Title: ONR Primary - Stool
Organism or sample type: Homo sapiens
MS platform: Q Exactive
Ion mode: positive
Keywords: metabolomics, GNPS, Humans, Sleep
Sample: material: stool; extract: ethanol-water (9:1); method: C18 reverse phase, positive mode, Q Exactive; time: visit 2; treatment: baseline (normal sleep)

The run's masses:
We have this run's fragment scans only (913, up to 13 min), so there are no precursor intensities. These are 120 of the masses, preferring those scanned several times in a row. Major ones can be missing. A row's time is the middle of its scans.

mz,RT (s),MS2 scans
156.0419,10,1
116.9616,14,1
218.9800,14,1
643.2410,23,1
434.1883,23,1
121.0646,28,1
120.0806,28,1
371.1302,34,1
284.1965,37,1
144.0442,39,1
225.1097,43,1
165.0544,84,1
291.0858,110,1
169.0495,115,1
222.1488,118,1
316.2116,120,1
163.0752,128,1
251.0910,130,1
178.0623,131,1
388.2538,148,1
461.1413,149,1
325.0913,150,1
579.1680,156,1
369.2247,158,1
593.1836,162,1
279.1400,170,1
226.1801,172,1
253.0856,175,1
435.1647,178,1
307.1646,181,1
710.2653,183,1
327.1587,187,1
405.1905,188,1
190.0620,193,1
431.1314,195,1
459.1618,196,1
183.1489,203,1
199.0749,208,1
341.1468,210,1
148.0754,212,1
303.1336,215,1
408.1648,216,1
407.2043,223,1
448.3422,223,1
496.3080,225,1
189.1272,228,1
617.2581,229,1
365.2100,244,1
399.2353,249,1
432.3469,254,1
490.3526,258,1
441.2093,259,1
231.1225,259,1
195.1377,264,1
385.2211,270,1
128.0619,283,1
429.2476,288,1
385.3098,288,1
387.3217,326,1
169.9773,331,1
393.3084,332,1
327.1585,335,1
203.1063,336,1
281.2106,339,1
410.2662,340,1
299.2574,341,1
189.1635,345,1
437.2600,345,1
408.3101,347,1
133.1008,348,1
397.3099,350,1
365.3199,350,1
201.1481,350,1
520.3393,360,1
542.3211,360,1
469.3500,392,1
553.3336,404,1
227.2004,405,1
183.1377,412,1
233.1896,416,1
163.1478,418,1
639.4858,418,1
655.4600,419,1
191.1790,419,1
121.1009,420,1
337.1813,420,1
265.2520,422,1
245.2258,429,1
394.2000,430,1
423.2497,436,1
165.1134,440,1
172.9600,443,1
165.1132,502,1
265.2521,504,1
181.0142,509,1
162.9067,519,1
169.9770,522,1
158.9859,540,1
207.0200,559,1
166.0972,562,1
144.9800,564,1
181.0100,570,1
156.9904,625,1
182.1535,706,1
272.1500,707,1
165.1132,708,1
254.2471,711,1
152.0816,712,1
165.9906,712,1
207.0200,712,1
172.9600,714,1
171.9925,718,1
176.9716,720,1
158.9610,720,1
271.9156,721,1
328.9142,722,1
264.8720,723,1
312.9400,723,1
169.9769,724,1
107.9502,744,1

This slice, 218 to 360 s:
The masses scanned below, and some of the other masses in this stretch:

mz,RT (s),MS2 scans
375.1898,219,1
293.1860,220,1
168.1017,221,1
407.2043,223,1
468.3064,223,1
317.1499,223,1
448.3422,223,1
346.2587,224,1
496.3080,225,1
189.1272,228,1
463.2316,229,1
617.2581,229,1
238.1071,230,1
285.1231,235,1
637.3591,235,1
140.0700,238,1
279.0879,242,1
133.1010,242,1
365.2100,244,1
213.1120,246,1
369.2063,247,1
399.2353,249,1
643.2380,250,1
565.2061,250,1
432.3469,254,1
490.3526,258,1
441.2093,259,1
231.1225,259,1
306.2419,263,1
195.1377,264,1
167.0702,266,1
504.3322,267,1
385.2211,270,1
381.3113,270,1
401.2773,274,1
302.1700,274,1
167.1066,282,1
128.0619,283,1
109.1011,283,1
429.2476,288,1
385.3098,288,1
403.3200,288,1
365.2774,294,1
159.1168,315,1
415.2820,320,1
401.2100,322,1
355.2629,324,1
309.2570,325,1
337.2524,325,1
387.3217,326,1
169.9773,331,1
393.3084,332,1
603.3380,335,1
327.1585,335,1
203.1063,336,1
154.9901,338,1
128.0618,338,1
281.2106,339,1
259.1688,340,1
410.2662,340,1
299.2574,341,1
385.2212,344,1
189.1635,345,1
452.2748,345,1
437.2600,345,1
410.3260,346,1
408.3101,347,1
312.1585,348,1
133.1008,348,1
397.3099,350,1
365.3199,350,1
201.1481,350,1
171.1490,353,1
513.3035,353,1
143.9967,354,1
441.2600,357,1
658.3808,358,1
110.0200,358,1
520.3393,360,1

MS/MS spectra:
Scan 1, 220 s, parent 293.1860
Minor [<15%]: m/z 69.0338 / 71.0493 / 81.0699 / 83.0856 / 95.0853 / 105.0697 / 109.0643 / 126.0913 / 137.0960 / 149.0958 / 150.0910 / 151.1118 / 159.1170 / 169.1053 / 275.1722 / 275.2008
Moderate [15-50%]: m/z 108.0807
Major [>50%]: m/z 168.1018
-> The ion is C16H25N2O3+.
Assigned peaks: 168.1018 C9H14NO2+; 150.0910 C9H12NO+; 108.0807 C7H10N+

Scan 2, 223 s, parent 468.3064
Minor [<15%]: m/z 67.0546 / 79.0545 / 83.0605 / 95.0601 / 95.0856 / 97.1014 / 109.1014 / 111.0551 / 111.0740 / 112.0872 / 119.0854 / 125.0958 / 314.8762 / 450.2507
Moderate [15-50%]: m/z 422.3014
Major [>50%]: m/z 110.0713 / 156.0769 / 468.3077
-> C24H42N3O6+; most likely C24H41N3O6 as [M+H]+. No structure assigned. Class: Carboxylic acids and derivatives.
Assigned peaks: 468.3077 C24H42N3O6+ precursor; 422.3014 C23H40N3O4+ (CH2O2 lost); 156.0769 C6H10N3O2+; 110.0713 C5H8N3+; 109.1014 C8H13+; 95.0601 C5H7N2+

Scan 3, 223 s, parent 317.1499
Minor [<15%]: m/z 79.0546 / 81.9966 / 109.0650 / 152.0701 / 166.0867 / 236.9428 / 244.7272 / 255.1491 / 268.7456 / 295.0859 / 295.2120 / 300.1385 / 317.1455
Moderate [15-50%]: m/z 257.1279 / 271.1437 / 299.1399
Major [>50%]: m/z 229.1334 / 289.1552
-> C17H21N2O4+; most likely C17H20N2O4 as [M+H]+. No structure assigned.
Ranked candidates for C17H20N2O4 [M+H]+: CCC1=C(C)C(=O)NC1=Cc1[nH]c(C=O)c(CCC(=O)O)c1C (in silico), p=11%; CCC1=C(C)C(=Cc2[nH]c(C=O)c(CCC(=O)O)c2C)NC1=O (in silico), p=5%; not listed, p=84%
Assigned peaks: 299.1399 C17H19N2O3+ (H2O lost); 289.1552 C16H21N2O3+ (CO lost); 271.1437 C16H19N2O2+ (CH2O2 lost); 257.1279 C15H17N2O2+ (C2H4O2 lost); 255.1491 C16H19N2O+ (CH2O3 lost); 229.1334 C14H17N2O+ (C3H4O3 lost); 166.0867 C9H12NO2+; 152.0701 C8H10NO2+

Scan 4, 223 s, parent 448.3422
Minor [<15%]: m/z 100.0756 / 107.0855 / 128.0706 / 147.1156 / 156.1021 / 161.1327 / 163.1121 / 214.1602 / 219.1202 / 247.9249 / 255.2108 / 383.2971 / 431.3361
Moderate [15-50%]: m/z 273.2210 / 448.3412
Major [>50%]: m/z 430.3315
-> The ion is C27H46NO4+.
Assigned peaks: 448.3412 C27H46NO4+ precursor; 430.3315 C27H44NO3+ (H2O lost); 273.2210 C19H29O+; 255.2108 C19H27+; 161.1327 C12H17+; 128.0706 C6H10NO2+; 100.0756 C5H10NO+

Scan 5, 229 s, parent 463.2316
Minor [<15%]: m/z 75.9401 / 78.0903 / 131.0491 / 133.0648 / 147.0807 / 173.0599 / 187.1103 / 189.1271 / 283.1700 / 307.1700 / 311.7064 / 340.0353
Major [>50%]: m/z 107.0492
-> Tentative: 2-[1,7-bis(4-hydroxyphenyl)heptan-3-yloxy]-6-(hydroxymethyl)oxane-3,4,5-triol (C25H34O8, [M+H]+), C1(OC(CCCCc2ccc(O)cc2)CCc2ccc(O)cc2)OC(CO)C(O)C(O)C1O, or a close isomer.
Assigned peaks: 283.1700 C19H23O2+; 189.1271 C13H17O+; 173.0599 C11H9O2+; 147.0807 C10H11O+; 133.0648 C9H9O+; 131.0491 C9H7O+; 107.0492 C7H7O+

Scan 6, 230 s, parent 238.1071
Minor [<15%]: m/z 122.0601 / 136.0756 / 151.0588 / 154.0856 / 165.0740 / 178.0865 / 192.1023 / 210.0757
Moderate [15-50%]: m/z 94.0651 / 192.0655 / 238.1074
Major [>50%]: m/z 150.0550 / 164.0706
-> The ion is C12H16NO4+.
Assigned peaks: 238.1074 C12H16NO4+ precursor; 192.0655 C10H10NO3+ (C2H6O lost); 178.0865 C10H12NO2+ (C2H4O2 lost); 164.0706 C9H10NO2+ (C3H6O2 lost); 150.0550 C8H8NO2+ (C4H8O2 lost); 136.0756 C8H10NO+; 122.0601 C7H8NO+; 94.0651 C6H8N+

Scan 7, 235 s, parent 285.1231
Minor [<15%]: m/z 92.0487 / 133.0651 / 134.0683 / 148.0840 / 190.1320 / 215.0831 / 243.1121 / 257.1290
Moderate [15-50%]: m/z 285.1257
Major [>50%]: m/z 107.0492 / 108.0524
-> Tentative composition C16H17N2O3+.
Ranked candidates for C16H16N2O3 [M+H]+: N-(4-acetamidophenyl)-2-(4-hydroxyphenyl)acetamide, CC(=O)Nc1ccc(NC(=O)Cc2ccc(O)cc2)cc1, p=12%; not listed, p=88%
Assigned peaks: 285.1257 C16H17N2O3+ precursor; 257.1290 C15H17N2O2+ (CO lost); 243.1121 C14H15N2O2+ (C2H2O lost); 133.0651 C9H9O+; 107.0492 C7H7O+

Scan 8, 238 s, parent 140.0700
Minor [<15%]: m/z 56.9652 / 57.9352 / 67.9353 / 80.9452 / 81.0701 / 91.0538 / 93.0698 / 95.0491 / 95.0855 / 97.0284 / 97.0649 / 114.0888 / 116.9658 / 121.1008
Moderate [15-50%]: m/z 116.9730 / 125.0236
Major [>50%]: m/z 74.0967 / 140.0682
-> Neutral losses: HNCO to 97.0649. By mass alone: 97.0649 C6H9O+, 93.0698 C7H9+, 81.0701 C6H9+, 74.0967 C4H12N+.

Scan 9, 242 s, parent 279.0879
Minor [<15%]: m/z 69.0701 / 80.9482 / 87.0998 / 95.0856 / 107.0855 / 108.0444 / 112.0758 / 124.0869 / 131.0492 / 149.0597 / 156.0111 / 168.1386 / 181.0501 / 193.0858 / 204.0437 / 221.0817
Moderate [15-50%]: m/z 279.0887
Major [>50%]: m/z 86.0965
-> By mass alone: 124.0869 C6H10N3+, 112.0758 C6H10NO+, 86.0965 C5H12N+, 69.0701 C5H9+. Commonly read as 86.0965 (leucine or isoleucine immonium), though other structures fit.

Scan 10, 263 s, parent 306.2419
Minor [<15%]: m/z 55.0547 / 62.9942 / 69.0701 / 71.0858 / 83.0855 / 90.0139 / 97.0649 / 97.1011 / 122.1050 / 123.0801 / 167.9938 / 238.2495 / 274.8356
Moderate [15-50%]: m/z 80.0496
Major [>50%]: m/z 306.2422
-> C19H32NO2+; most likely C19H32NO2 as [M]+. No structure assigned.
Ranked candidates for C19H32NO2 [M]+: 14-pyridin-1-ium-1-yltetradecanoic acid, O=C(O)CCCCCCCCCCCCC[n+]1ccccc1, p=50%; not listed, p=50%
Assigned peaks: 306.2422 C19H32NO2+ precursor; 123.0801 C8H11O+; 97.1011 C7H13+; 83.0855 C6H11+; 80.0496 C5H6N+; 71.0858 C5H11+; 69.0701 C5H9+; 55.0547 C4H7+

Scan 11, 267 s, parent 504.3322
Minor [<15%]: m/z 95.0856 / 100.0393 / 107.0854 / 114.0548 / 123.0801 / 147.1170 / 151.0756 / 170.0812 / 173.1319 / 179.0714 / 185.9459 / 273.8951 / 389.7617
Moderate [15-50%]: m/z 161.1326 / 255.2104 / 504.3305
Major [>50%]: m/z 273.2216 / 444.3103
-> C29H46NO6+; most likely C29H45NO6 as [M+H]+. No structure assigned. Class: Steroids and steroid derivatives.
Ranked candidates for C29H45NO6 [M+H]+: CC(=O)OC1CC(C(=O)O)CNC12OC1CC3C4CCC5CC(O)CCC5(C)C4CCC3(C)C1C2C (in silico), p=11%; not listed, p=89%
Assigned peaks: 504.3305 C29H46NO6+ precursor; 444.3103 C27H42NO4+ (C2H4O2 lost); 273.2216 C19H29O+; 255.2104 C19H27+; 173.1319 C13H17+; 170.0812 C8H12NO3+; 161.1326 C12H17+; 151.0756 C9H11O2+; 147.1170 C11H15+; 123.0801 C8H11O+; 114.0548 C5H8NO2+; 107.0854 C8H11+; 100.0393 C4H6NO2+; 95.0856 C7H11+

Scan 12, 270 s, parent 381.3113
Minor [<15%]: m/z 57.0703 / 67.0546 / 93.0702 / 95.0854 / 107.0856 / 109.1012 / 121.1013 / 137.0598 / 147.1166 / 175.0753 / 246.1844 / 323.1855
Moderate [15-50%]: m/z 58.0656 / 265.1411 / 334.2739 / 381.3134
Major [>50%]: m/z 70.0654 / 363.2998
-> C22H41N2O3+; most likely C22H40N2O3 as [M+H]+. No structure assigned.
Assigned peaks: 381.3134 C22H41N2O3+ precursor; 363.2998 C22H39N2O2+ (H2O lost); 334.2739 C21H36NO2+ (CH5NO lost); 175.0753 C11H11O2+; 147.1166 C11H15+; 137.0598 C8H9O2+; 121.1013 C9H13+; 109.1012 C8H13+; 107.0856 C8H11+; 95.0854 C7H11+; 93.0702 C7H9+; 70.0654 C4H8N+; 67.0546 C5H7+; 58.0656 C3H8N+; 57.0703 C4H9+

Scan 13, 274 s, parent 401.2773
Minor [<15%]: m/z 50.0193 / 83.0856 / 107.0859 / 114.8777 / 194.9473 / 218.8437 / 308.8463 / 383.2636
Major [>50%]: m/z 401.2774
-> Tentative composition C22H38N2NaO3+. Another ion of the same compound would help confirm this.

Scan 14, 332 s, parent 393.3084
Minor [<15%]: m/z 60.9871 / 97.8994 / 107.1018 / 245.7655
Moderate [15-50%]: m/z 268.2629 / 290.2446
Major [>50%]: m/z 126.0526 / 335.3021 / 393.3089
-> [M+Na]+ of C21H42N2O3; probably Myristamidopropyl betaine, CCCCCCCCCCCCCC(=O)NCCC[N+](C)(C)CC(=O)[O-] or a near isomer.
Assigned peaks: 393.3089 C21H42N2NaO3+ precursor; 335.3021 C19H40N2NaO+ (C2H2O2 lost); 290.2446 C17H33NNaO+; 268.2629 C17H34NO+; 126.0526 C4H9NNaO2+

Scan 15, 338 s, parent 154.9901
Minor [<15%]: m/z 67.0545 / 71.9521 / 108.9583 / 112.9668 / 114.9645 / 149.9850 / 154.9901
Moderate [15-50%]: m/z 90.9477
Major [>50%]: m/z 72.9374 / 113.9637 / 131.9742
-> Reads as inorganic or metal-containing ion.

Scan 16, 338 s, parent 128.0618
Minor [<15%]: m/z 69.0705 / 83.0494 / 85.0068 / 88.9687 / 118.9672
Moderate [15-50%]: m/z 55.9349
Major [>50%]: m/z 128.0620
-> Reads as inorganic or metal-containing ion.

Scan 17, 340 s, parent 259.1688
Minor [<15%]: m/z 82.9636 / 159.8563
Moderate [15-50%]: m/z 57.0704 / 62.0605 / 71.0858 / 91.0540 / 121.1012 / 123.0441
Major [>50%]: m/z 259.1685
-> Tentative composition C17H23O2+.
Ranked candidates for C17H24O3 [M+H-H2O]+: Panaquinquecol 2, C=CC(O)C#CC#CC(O)C1OC1CCCCCCC, p=16%; not listed, p=84%
Assigned peaks: 259.1685 C17H23O2+ precursor; 123.0441 C7H7O2+; 121.1012 C9H13+; 91.0540 C7H7+; 71.0858 C5H11+; 57.0704 C4H9+

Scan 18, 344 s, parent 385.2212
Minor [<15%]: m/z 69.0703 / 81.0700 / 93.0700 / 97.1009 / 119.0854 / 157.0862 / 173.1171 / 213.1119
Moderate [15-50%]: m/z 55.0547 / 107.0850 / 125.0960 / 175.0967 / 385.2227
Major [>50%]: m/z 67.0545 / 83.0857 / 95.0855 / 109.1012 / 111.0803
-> Candidate ion formulas, none certain: C20H33O7+, score 0.84. Assuming C20H33O7+: assigned ions: 213.1119 C11H17O4+, 175.0967 C8H15O4+, 173.1171 C9H17O3+, 157.0862 C8H13O3+, 125.0960 C8H13O+, 119.0854 C9H11+, 111.0803 C7H11O+, 109.1012 C8H13+, 107.0850 C8H11+, 97.1009 C7H13+, 95.0855 C7H11+, 93.0700 C7H9+, 83.0857 C6H11+, 81.0700 C6H9+, 69.0703 C5H9+, 67.0545 C5H7+, 55.0547 C4H7+.

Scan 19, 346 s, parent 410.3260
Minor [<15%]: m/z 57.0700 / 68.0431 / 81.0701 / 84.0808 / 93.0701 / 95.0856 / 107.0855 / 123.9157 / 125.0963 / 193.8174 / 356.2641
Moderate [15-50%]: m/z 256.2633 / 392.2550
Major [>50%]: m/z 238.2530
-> Tentative composition C24H44NO4+.
Assigned peaks: 256.2633 C16H34NO+; 238.2530 C16H32N+; 125.0963 C8H13O+; 107.0855 C8H11+; 95.0856 C7H11+; 93.0701 C7H9+; 81.0701 C6H9+; 57.0700 C4H9+

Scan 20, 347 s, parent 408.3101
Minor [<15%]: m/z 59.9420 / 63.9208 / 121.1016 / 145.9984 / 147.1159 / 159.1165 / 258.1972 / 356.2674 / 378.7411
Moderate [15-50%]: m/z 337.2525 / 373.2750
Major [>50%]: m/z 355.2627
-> C24H42NO4+; most likely C24H38O4 as [M+NH4]+. No structure assigned.
Ranked candidates for C24H38O4 [M+NH4]+: 12alpha-hydroxy-3-oxo-5beta-cholan-24-oate, CC(CCC(=O)O)C1CCC2C3CCC4CC(=O)CCC4(C)C3CC(O)C12C, p=28%; 7alpha-hydroxy-3-oxo-5beta-cholan-24-oate, CC(CCC(=O)O)C1CCC2C3C(O)CC4CC(=O)CCC4(C)C3CCC12C, p=21%; CC(CCC(=O)O)C1CCC2C3CC(=O)C4CC(O)CCC4(C)C3CCC12C, p=3%; not listed, p=48%
Assigned peaks: 373.2750 C24H37O3+ (H2O + NH3 lost); 355.2627 C24H35O2+ (2 H2O + NH3 lost); 337.2525 C24H33O+; 159.1165 C12H15+; 147.1159 C11H15+; 121.1016 C9H13+

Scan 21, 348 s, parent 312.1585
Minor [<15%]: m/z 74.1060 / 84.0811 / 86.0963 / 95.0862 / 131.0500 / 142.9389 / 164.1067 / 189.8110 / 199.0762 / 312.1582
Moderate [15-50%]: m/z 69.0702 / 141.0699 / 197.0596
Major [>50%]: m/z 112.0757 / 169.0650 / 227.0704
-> [M+H]+ of C19H21NO3, probably Piperettine, O=C(C=CC=CC=Cc1ccc2c(c1)OCO2)N1CCCCC1.
Ranked candidates for C19H21NO3 [M+H]+: Piperettine, O=C(C=CC=CC=Cc1ccc2c(c1)OCO2)N1CCCCC1, p=71%; not listed, p=29%
Assigned peaks: 312.1582 C19H22NO3+ precursor; 227.0704 C14H11O3+ (C5H11N lost); 199.0762 C13H11O2+; 197.0596 C13H9O2+; 169.0650 C12H9O+; 141.0699 C11H9+; 131.0500 C9H7O+; 112.0757 C6H10NO+; 86.0963 C5H12N+; 69.0702 C5H9+

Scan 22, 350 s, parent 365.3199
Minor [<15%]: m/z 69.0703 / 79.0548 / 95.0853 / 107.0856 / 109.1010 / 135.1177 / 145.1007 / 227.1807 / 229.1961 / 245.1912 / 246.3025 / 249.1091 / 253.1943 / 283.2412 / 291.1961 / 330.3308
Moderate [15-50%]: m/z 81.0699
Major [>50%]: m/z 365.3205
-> Tentative composition C27H41+.
Ranked candidates for C27H44O2 [M+H-2H2O]+: alfacalcidol, C=C1C(=CC=C2CCCC3(C)C2CCC3C(C)CCCC(C)C)CC(O)CC1O, p=32%; Calcidiol, C=C1CCC(O)CC1=CC=C1CCCC2(C)C1CCC2C(C)CCCC(C)(C)O, p=4%; not listed, p=64%
Assigned peaks: 365.3205 C27H41+ precursor; 283.2412 C21H31+ (C6H10 lost); 253.1943 C19H25+; 145.1007 C11H13+; 135.1177 C10H15+; 109.1010 C8H13+; 107.0856 C8H11+; 95.0853 C7H11+; 81.0699 C6H9+; 79.0548 C6H7+; 69.0703 C5H9+

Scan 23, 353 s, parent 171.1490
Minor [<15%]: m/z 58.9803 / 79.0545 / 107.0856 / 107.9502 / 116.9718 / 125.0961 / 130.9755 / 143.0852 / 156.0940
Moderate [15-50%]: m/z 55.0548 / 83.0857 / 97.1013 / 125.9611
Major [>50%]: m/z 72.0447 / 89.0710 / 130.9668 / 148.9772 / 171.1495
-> Tentatively 3-Cyclohexyl-1,1-dimethylurea, CN(C)C(=O)NC1CCCCC1 (C9H18N2O, [M+H]+).
Ranked candidates for C9H18N2O [M+H]+: 3-Cyclohexyl-1,1-dimethylurea, CN(C)C(=O)NC1CCCCC1, p=58%; not listed, p=42%
Assigned peaks: 171.1495 C9H19N2O+ precursor; 125.0961 C8H13O+ (CH6N2 lost); 107.0856 C8H11+; 97.1013 C7H13+ (C2H6N2O lost); 89.0710 C3H9N2O+ (C6H10 lost); 83.0857 C6H11+ (C3H8N2O lost); 79.0545 C6H7+; 72.0447 C3H6NO+ (C6H13N lost); 55.0548 C4H7+

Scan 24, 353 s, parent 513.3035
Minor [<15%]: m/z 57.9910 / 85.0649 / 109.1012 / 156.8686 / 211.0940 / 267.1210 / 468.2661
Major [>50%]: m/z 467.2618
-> Neutral losses: C2H6O to 467.2618. By mass alone: 109.1012 C8H13+, 85.0649 C5H9O+. Candidate ion formulas, none certain: C25H46NaO9+, score 0.18.

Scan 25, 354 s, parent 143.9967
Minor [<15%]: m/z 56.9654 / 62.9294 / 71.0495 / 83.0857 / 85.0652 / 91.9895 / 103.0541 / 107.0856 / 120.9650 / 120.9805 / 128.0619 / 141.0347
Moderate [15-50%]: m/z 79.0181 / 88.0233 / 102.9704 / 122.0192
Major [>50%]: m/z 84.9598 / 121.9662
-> Reads as inorganic or metal-containing ion.

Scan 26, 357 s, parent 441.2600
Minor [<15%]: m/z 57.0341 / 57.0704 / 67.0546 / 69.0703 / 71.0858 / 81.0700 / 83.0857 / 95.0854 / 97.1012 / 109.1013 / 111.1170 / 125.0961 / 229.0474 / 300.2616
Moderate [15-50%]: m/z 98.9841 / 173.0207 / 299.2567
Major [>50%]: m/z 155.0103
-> A weak lead: LPG O-14:1, C20H41O8P, [M+H]+.
Assigned peaks: 229.0474 C6H14O7P+; 173.0207 C3H10O6P+; 155.0103 C3H8O5P+; 98.9841 H4O4P+; 97.1012 C7H13+; 83.0857 C6H11+; 69.0703 C5H9+; 57.0704 C4H9+

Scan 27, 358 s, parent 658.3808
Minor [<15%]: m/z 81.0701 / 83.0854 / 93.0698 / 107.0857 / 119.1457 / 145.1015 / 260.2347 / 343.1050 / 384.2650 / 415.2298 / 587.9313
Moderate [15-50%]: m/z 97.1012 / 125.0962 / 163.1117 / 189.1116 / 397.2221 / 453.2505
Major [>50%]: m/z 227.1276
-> C33H56NO12+; most likely C33H52O12 as [M+NH4]+. No structure assigned.
Assigned peaks: 397.2221 C21H33O7+; 227.1276 C12H19O4+; 189.1116 C9H17O4+; 163.1117 C11H15O+; 145.1015 C11H13+; 125.0962 C8H13O+; 107.0857 C8H11+; 97.1012 C7H13+; 93.0698 C7H9+; 83.0854 C6H11+; 81.0701 C6H9+

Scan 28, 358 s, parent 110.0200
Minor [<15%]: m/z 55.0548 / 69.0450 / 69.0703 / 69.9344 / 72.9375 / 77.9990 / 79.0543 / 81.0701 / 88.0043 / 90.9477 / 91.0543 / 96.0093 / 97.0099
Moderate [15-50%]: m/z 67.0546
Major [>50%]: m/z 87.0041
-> Unassigned.

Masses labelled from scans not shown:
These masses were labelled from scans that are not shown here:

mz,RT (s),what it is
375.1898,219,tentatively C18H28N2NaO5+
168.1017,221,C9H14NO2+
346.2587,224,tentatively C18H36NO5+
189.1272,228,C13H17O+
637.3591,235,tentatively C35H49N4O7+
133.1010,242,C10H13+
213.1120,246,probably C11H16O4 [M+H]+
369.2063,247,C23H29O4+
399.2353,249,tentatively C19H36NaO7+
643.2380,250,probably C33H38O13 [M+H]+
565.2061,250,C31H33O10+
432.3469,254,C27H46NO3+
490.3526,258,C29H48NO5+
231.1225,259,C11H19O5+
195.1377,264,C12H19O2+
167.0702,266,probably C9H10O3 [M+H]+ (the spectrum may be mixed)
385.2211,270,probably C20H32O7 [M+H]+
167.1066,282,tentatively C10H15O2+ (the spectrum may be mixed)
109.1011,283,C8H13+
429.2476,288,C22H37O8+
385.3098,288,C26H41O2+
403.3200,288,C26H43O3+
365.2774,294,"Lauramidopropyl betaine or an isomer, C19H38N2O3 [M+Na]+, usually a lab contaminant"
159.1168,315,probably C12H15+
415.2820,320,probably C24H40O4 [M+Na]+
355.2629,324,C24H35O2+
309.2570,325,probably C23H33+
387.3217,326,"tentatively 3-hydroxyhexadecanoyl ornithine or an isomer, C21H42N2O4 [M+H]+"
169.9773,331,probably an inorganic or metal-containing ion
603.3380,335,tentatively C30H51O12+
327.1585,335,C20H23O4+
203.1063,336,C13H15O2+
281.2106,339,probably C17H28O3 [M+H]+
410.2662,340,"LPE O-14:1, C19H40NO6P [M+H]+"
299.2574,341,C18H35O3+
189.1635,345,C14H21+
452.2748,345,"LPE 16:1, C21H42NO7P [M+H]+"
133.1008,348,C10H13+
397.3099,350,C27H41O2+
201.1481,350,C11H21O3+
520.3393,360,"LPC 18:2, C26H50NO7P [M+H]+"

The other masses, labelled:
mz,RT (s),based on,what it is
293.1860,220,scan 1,C16H25N2O3+
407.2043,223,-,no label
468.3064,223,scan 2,probably C24H41N3O6 [M+H]+
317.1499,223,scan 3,probably C17H20N2O4 [M+H]+
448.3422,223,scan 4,C27H46NO4+
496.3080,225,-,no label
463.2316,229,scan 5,"tentatively 2-[1,7-bis(4-hydroxyphenyl)heptan-3-yloxy]-6-(hydroxymethyl)oxane-3,4,5-triol or an isomer, C25H34O8 [M+H]+"
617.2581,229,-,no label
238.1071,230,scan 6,C12H16NO4+
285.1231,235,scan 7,tentatively C16H17N2O3+
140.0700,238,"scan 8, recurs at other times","no label (perhaps background, or a peak's tail)"
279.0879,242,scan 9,no label
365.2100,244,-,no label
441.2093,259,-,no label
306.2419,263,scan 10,probably C19H32NO2 [M]+
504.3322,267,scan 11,probably C29H45NO6 [M+H]+
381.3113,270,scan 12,probably C22H40N2O3 [M+H]+
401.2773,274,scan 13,tentatively C22H38N2NaO3+
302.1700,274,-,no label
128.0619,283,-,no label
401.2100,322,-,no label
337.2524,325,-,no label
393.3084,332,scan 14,"likely Myristamidopropyl betaine or an isomer, C21H42N2O3 [M+Na]+, usually a lab contaminant"
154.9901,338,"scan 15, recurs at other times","probably an inorganic or metal-containing ion (perhaps background, or a peak's tail)"
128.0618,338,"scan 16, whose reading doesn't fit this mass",no label
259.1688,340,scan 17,tentatively C17H23O2+
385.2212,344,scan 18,no label
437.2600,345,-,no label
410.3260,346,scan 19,tentatively C24H44NO4+
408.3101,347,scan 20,probably C24H38O4 [M+NH4]+
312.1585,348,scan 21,"likely Piperettine, C19H21NO3 [M+H]+"
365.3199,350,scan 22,tentatively C27H41+
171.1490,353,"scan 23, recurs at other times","tentatively 3-Cyclohexyl-1,1-dimethylurea, C9H18N2O [M+H]+ (perhaps background, or a peak's tail)"
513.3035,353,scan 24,no label
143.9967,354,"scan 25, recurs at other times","probably an inorganic or metal-containing ion (perhaps background, or a peak's tail)"
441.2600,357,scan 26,"tentatively LPG O-14:1, C20H41O8P [M+H]+"
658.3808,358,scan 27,probably C33H52O12 [M+NH4]+
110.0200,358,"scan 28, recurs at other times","no label (perhaps background, or a peak's tail)"